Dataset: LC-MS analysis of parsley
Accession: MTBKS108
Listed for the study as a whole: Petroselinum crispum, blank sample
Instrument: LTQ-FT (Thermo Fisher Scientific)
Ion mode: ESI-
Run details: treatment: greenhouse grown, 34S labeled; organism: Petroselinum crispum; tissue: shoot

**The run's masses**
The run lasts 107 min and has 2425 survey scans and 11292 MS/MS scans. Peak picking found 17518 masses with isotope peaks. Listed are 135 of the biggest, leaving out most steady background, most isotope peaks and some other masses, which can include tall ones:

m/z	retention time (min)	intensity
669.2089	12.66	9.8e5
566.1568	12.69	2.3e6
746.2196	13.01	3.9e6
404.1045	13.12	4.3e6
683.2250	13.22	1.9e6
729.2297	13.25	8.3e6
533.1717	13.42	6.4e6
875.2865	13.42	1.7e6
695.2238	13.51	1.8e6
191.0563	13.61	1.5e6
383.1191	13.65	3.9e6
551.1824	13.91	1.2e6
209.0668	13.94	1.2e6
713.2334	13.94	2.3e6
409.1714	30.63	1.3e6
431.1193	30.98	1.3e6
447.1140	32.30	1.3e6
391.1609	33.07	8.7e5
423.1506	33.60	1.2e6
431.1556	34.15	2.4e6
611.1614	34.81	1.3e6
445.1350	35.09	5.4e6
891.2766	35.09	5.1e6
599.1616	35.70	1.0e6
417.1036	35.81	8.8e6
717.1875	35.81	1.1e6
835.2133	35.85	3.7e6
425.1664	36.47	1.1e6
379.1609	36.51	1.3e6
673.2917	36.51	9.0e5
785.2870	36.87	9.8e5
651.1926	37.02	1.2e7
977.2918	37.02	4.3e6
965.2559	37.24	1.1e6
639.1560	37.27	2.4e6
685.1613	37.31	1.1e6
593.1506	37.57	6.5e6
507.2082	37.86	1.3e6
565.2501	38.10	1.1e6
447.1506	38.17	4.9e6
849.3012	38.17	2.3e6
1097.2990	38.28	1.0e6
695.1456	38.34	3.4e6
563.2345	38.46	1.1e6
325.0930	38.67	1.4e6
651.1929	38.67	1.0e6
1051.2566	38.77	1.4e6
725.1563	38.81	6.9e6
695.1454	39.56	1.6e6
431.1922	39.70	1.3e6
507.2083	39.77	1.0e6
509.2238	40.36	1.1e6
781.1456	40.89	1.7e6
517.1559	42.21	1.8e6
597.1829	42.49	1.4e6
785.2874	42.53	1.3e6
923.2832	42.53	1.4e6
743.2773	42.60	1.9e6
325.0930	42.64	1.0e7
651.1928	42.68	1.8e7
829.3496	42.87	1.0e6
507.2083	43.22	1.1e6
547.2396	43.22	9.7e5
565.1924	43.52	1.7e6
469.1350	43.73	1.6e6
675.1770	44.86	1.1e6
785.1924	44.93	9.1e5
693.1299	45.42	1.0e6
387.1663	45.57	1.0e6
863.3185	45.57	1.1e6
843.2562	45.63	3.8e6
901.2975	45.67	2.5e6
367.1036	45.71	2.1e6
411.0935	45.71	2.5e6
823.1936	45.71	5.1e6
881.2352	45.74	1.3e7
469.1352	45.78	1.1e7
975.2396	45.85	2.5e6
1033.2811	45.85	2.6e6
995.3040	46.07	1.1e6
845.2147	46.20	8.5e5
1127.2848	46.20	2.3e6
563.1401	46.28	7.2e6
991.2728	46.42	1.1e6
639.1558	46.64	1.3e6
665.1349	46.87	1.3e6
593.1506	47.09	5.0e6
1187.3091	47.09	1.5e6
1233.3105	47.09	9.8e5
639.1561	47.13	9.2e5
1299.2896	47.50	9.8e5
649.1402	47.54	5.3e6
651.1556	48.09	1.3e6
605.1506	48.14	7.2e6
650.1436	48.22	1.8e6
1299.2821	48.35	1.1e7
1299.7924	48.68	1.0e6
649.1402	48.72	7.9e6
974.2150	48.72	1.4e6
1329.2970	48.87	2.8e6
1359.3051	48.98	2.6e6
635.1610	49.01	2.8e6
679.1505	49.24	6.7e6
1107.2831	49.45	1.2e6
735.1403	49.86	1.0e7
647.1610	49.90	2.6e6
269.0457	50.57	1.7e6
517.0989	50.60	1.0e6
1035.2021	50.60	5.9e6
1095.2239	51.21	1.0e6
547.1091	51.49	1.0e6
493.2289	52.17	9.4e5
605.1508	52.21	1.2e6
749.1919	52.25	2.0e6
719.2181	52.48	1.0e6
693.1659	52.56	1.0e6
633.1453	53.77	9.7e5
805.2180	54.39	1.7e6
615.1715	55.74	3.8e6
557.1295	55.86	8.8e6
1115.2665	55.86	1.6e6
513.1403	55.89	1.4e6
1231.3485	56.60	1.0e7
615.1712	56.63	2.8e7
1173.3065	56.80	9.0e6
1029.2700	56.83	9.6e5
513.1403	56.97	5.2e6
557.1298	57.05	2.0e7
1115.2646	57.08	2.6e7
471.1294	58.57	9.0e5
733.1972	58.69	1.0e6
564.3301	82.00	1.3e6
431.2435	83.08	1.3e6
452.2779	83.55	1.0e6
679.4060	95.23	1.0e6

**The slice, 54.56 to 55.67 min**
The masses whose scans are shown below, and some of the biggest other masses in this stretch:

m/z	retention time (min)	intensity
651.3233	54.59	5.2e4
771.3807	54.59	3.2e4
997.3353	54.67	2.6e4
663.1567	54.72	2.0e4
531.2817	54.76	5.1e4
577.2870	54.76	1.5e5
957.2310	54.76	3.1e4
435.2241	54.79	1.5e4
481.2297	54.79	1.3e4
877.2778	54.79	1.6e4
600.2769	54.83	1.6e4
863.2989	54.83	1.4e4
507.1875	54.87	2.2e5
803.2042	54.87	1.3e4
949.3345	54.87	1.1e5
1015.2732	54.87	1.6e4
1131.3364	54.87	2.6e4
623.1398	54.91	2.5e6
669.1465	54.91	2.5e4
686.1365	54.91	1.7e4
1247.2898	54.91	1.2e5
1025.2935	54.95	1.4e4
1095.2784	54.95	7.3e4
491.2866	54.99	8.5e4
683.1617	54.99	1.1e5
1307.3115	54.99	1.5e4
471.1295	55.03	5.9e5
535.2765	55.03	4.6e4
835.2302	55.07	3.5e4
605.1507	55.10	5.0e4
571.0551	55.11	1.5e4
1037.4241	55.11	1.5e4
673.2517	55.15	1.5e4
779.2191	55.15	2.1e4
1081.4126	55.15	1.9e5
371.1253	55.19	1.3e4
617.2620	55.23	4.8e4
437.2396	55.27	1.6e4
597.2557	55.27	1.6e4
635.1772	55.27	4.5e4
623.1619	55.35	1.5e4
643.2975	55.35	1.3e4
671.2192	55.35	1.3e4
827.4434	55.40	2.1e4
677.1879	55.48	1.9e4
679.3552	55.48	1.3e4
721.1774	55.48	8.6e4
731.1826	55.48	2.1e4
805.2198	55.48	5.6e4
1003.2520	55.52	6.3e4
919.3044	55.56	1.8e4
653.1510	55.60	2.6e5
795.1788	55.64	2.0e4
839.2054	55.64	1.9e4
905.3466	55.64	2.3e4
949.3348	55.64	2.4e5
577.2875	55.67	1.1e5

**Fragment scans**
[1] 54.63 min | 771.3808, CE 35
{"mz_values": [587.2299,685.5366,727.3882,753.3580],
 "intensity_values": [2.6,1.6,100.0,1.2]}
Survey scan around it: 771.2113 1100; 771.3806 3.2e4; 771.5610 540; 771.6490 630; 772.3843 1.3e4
Ion formula probably C38H59O16-.
Annotated peaks:
  727.3882 C37H59O14-

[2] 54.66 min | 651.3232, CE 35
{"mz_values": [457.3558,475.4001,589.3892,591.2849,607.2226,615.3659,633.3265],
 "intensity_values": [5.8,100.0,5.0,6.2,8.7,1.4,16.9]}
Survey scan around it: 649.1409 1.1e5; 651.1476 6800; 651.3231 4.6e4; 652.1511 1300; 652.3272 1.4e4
Ranked ion formulas (unconfirmed): C31H55O10S2-, score 0.14.

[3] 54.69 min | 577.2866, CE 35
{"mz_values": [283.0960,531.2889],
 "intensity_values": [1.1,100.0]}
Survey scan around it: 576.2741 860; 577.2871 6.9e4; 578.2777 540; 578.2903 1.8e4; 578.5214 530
Ion formula probably C27H45O13-. This scan alone may not settle the call.

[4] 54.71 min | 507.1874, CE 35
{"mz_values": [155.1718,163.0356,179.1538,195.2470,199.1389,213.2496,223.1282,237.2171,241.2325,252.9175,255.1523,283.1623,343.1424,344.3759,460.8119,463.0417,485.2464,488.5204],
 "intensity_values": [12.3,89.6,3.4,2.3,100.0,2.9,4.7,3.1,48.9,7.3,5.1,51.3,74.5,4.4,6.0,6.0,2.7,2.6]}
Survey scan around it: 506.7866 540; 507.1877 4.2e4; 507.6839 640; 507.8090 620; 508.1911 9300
Ion formula C25H31O11-; adduct and structure open. This scan alone may not settle the call. Some main peaks are unassigned, so the spectrum may be mixed.

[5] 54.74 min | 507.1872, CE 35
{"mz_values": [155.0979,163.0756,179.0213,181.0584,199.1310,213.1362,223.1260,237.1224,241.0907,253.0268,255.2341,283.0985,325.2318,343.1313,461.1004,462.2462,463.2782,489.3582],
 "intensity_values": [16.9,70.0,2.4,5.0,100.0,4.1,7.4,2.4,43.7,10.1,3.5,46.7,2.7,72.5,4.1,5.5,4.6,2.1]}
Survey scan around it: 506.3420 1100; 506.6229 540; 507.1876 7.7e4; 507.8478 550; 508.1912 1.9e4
Ion formula C25H31O11-; adduct and structure open. This scan alone may not settle the call.

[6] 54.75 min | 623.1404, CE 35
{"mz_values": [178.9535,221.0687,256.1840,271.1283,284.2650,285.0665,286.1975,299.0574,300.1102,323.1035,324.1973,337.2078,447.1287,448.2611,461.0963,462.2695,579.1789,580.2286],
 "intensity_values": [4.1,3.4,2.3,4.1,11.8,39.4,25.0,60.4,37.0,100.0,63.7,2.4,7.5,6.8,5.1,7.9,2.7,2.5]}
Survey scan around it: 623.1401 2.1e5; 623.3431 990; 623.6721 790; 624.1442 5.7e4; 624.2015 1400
Ion formula C31H27O14-; adduct and structure open. This scan alone may not settle the call. Some main peaks are unassigned, so the spectrum may be mixed.

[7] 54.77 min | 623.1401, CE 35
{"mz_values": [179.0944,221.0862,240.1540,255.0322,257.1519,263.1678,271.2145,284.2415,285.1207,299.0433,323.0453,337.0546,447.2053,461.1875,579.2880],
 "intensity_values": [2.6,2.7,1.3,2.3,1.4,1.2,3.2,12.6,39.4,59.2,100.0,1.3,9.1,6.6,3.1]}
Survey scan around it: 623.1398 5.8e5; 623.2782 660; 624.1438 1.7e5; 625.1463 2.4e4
Ion formula C31H27O14-; adduct and structure open. This scan alone may not settle the call.

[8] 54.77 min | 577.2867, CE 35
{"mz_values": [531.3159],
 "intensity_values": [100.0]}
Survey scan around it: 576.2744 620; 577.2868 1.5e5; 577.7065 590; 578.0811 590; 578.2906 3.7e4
Ion formula probably C27H45O13-. This scan alone may not settle the call. Some main peaks are unassigned, so the spectrum may be mixed.

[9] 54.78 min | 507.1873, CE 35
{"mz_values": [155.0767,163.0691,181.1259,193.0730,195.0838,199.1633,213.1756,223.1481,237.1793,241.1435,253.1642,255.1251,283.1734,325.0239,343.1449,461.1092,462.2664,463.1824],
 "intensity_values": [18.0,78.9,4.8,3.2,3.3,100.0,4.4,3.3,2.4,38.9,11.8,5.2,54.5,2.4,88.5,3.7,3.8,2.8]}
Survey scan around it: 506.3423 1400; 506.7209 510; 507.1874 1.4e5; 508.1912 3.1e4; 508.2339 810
Ion formula C25H31O11-; adduct and structure open. This scan alone may not settle the call. Some main peaks are unassigned, so the spectrum may be mixed.

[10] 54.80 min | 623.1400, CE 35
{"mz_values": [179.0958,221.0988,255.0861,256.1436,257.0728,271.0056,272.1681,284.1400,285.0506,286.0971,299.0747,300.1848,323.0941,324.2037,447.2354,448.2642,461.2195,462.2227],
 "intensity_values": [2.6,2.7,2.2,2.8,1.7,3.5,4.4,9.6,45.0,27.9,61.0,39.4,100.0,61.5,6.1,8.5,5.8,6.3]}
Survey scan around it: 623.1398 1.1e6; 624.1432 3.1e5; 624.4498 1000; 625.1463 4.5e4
Ion formula C31H27O14-; adduct and structure open. This scan alone may not settle the call.

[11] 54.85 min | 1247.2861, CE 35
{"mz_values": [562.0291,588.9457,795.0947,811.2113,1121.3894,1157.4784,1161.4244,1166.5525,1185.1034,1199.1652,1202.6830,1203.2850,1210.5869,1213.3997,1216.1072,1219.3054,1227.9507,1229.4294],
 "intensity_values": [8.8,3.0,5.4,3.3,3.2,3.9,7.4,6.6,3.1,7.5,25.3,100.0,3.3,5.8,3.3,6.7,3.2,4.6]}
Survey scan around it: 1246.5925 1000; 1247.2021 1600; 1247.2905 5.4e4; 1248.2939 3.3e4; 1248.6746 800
Ion formula C62H55O28-; adduct and structure open. This ion alone may not settle the call.

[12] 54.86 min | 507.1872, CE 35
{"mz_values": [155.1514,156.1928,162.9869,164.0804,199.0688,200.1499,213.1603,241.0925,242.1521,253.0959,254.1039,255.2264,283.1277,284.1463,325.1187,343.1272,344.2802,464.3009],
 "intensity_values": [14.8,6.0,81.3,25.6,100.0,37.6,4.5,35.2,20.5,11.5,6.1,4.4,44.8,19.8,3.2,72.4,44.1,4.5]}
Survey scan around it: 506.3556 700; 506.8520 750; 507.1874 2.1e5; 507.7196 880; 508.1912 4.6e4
Ion formula C25H31O11-; adduct and structure open. This scan alone may not settle the call.

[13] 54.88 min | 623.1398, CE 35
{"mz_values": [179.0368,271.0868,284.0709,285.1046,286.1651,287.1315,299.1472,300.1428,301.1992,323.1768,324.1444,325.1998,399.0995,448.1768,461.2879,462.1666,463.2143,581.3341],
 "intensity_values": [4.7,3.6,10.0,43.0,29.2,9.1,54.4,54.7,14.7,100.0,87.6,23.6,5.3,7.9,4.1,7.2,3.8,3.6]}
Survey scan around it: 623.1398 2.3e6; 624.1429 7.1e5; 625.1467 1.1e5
Ion formula probably C31H27O14-. This scan alone may not settle the call.

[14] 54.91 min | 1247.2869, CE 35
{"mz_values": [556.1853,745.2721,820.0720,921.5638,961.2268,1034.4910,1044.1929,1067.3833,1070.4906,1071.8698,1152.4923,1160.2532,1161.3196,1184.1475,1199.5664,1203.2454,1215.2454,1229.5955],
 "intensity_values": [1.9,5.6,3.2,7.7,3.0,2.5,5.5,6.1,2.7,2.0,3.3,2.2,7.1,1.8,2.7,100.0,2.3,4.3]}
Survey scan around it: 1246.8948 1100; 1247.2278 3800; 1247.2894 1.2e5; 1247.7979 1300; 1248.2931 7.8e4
Ion formula C62H55O28-; adduct and structure open. This ion alone may not settle the call. Some main peaks are unassigned, so the spectrum may be mixed.

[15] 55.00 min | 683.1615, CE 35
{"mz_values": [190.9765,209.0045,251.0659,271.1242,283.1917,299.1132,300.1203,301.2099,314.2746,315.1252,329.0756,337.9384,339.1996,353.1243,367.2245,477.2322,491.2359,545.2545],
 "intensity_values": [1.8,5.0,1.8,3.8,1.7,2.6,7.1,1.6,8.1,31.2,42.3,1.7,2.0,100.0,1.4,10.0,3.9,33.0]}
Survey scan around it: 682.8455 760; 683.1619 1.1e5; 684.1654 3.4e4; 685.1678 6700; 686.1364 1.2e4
Ion formula probably C33H31O16-. This scan alone may not settle the call.
Annotated peaks:
  315.1252 C18H19O5-
  353.1243 C17H21O8-

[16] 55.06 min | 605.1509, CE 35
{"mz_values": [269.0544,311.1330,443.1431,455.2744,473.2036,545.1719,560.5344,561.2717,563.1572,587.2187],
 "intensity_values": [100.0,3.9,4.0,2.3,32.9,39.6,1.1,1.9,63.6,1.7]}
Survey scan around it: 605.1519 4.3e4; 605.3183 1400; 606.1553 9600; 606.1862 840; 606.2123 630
Ion formula C28H29O15-; adduct and structure open. This scan alone may not settle the call. Some main peaks are unassigned, so the spectrum may be mixed.

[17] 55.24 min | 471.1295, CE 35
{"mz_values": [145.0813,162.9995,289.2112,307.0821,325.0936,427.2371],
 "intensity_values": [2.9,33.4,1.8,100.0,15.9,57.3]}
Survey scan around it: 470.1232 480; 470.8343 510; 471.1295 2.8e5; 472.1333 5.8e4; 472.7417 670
Tentatively O=C(C=Cc1ccc(O)cc1)OCC1OC(OC(=O)C=Cc2ccc(O)cc2)C(O)C(O)C1O or a related isomer (C24H24O10, [M-H]-). This scan alone may not settle the call.
Annotated peaks:
  307.0821 C15H15O7-
  325.0936 C15H17O8-

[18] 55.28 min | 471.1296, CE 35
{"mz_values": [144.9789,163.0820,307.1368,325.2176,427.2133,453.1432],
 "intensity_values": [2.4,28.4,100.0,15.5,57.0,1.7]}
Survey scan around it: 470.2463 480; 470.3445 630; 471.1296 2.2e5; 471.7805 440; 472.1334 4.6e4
Ion formula C24H23O10-; adduct and structure open. This scan alone may not settle the call.

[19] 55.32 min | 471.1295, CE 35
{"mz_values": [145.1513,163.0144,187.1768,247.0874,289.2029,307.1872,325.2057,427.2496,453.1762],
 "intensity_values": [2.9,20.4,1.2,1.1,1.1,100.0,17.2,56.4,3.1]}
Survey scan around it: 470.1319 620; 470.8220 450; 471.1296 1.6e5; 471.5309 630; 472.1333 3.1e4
Ion formula C24H23O10-; adduct and structure open. This scan alone may not settle the call. Some main peaks are unassigned, so the spectrum may be mixed.

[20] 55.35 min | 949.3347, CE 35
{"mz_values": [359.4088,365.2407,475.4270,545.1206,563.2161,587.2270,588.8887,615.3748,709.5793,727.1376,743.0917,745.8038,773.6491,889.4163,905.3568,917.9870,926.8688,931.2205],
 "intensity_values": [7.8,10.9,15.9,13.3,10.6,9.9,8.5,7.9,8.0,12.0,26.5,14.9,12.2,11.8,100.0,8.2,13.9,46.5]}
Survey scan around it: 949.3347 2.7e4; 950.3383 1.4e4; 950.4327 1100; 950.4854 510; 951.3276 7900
Ion formula probably C45H57O22-.

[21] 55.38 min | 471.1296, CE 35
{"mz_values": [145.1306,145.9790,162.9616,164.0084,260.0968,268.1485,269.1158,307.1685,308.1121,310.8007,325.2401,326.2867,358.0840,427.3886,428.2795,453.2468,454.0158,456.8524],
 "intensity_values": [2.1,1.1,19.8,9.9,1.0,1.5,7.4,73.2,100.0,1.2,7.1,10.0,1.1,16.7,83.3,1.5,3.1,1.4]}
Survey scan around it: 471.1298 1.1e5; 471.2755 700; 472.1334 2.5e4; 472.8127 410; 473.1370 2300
Ion formula C24H23O10-; adduct and structure open. This scan alone may not settle the call.

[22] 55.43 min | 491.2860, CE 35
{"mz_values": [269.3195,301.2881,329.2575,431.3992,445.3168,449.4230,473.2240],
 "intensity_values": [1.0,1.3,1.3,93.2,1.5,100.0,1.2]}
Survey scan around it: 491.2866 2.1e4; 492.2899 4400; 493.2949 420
Ion formula probably C24H43O10-. Some main peaks are unassigned, so the spectrum may be mixed.

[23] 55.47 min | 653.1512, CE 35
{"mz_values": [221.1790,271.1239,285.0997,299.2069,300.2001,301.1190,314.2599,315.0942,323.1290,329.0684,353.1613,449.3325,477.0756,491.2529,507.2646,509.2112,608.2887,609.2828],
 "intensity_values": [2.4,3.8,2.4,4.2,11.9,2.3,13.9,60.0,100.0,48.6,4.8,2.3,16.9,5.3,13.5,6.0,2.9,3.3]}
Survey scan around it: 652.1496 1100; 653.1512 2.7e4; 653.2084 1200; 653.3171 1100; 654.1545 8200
Ion formula probably C32H29O15-.

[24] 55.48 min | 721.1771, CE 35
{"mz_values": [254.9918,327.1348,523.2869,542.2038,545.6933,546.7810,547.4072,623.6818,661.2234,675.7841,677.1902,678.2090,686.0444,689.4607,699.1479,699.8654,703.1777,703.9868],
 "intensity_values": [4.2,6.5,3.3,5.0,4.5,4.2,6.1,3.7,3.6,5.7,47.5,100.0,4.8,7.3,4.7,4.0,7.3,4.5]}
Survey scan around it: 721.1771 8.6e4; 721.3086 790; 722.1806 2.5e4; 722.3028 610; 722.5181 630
Ion formula probably C36H33O16-. Some main peaks are unassigned, so the spectrum may be mixed.

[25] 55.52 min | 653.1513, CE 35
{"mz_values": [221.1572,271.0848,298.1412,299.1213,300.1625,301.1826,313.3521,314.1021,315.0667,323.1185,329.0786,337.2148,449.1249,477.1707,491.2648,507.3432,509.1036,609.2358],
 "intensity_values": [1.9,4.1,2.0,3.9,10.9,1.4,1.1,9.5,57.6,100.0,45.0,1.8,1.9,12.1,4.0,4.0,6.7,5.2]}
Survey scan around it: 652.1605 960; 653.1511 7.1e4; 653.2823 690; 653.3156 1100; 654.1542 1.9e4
Ion formula C32H29O15-; adduct and structure open. This scan alone may not settle the call. Some main peaks are unassigned, so the spectrum may be mixed.

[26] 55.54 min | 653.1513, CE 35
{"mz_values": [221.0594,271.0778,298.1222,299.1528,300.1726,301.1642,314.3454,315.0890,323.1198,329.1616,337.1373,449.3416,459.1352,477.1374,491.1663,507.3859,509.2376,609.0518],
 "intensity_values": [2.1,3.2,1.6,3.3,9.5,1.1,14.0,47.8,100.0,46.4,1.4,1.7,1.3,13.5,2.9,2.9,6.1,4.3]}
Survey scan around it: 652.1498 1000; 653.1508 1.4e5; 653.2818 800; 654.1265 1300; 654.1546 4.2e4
Ion formula C32H29O15-; adduct and structure open. This scan alone may not settle the call. Some main peaks are unassigned, so the spectrum may be mixed.

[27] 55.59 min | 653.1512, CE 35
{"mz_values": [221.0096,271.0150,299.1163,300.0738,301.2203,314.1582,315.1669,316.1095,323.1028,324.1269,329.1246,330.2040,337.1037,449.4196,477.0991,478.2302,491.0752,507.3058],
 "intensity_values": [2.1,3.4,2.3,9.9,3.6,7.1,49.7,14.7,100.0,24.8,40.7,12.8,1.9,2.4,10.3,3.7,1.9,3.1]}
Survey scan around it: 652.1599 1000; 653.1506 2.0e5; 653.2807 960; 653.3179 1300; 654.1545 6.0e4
Ion formula C32H29O15-; adduct and structure open. This scan alone may not settle the call. Some main peaks are unassigned, so the spectrum may be mixed.

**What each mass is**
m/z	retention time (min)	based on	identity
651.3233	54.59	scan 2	no label
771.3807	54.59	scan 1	tentatively C38H59O16-
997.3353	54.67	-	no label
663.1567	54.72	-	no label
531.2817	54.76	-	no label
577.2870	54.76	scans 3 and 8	tentatively C27H45O13-
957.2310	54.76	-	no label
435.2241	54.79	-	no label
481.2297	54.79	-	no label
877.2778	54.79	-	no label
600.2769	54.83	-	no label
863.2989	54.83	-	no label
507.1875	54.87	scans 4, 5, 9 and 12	probably C25H31O11- (the spectrum may be mixed)
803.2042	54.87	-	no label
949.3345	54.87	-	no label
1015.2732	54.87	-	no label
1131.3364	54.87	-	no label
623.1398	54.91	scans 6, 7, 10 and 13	probably C31H27O14- (the spectrum may be mixed), which with 669.1465 and 686.1365 fits [M-H]- of C31H28O14
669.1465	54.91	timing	probably [M+HCOO]- of the molecule that gives 623.1398 (C31H28O14)
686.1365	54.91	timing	probably [M+NO3]- of the molecule that gives 623.1398 (C31H28O14)
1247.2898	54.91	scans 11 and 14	probably C62H55O28-
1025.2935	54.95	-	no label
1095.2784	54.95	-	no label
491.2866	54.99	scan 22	tentatively C24H43O10- (the spectrum may be mixed)
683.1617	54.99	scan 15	tentatively C33H31O16-
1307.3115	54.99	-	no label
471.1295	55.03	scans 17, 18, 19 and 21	tentatively O=C(C=Cc1ccc(O)cc1)OCC1OC(OC(=O)C=Cc2ccc(O)cc2)C(O)C(O)C1O or an isomer, C24H24O10 [M-H]-
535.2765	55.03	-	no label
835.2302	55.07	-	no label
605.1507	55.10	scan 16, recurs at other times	probably C28H29O15- (the spectrum may be mixed) (perhaps background, or a peak's tail)
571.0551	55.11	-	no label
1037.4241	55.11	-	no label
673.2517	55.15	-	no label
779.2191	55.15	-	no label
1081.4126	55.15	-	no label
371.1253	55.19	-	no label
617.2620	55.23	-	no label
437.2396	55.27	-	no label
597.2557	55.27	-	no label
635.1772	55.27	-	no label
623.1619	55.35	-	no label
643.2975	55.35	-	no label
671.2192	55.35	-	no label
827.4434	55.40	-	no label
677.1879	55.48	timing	probably an in-source fragment of the molecule that gives 721.1774 (tentatively C36H33O16-)
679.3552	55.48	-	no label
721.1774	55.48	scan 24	tentatively C36H33O16- (the spectrum may be mixed)
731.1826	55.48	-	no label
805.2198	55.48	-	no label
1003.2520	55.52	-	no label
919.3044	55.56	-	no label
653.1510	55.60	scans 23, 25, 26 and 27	tentatively C32H29O15-
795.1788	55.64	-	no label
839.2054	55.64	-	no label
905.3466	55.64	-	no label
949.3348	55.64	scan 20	tentatively C45H57O22-
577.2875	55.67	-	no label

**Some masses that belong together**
- At 54.91 min, 3 masses probably come from one molecule, C31H28O14: 623.1398 [M-H]-, 669.1465 [M+HCOO]- and 686.1365 [M+NO3]-.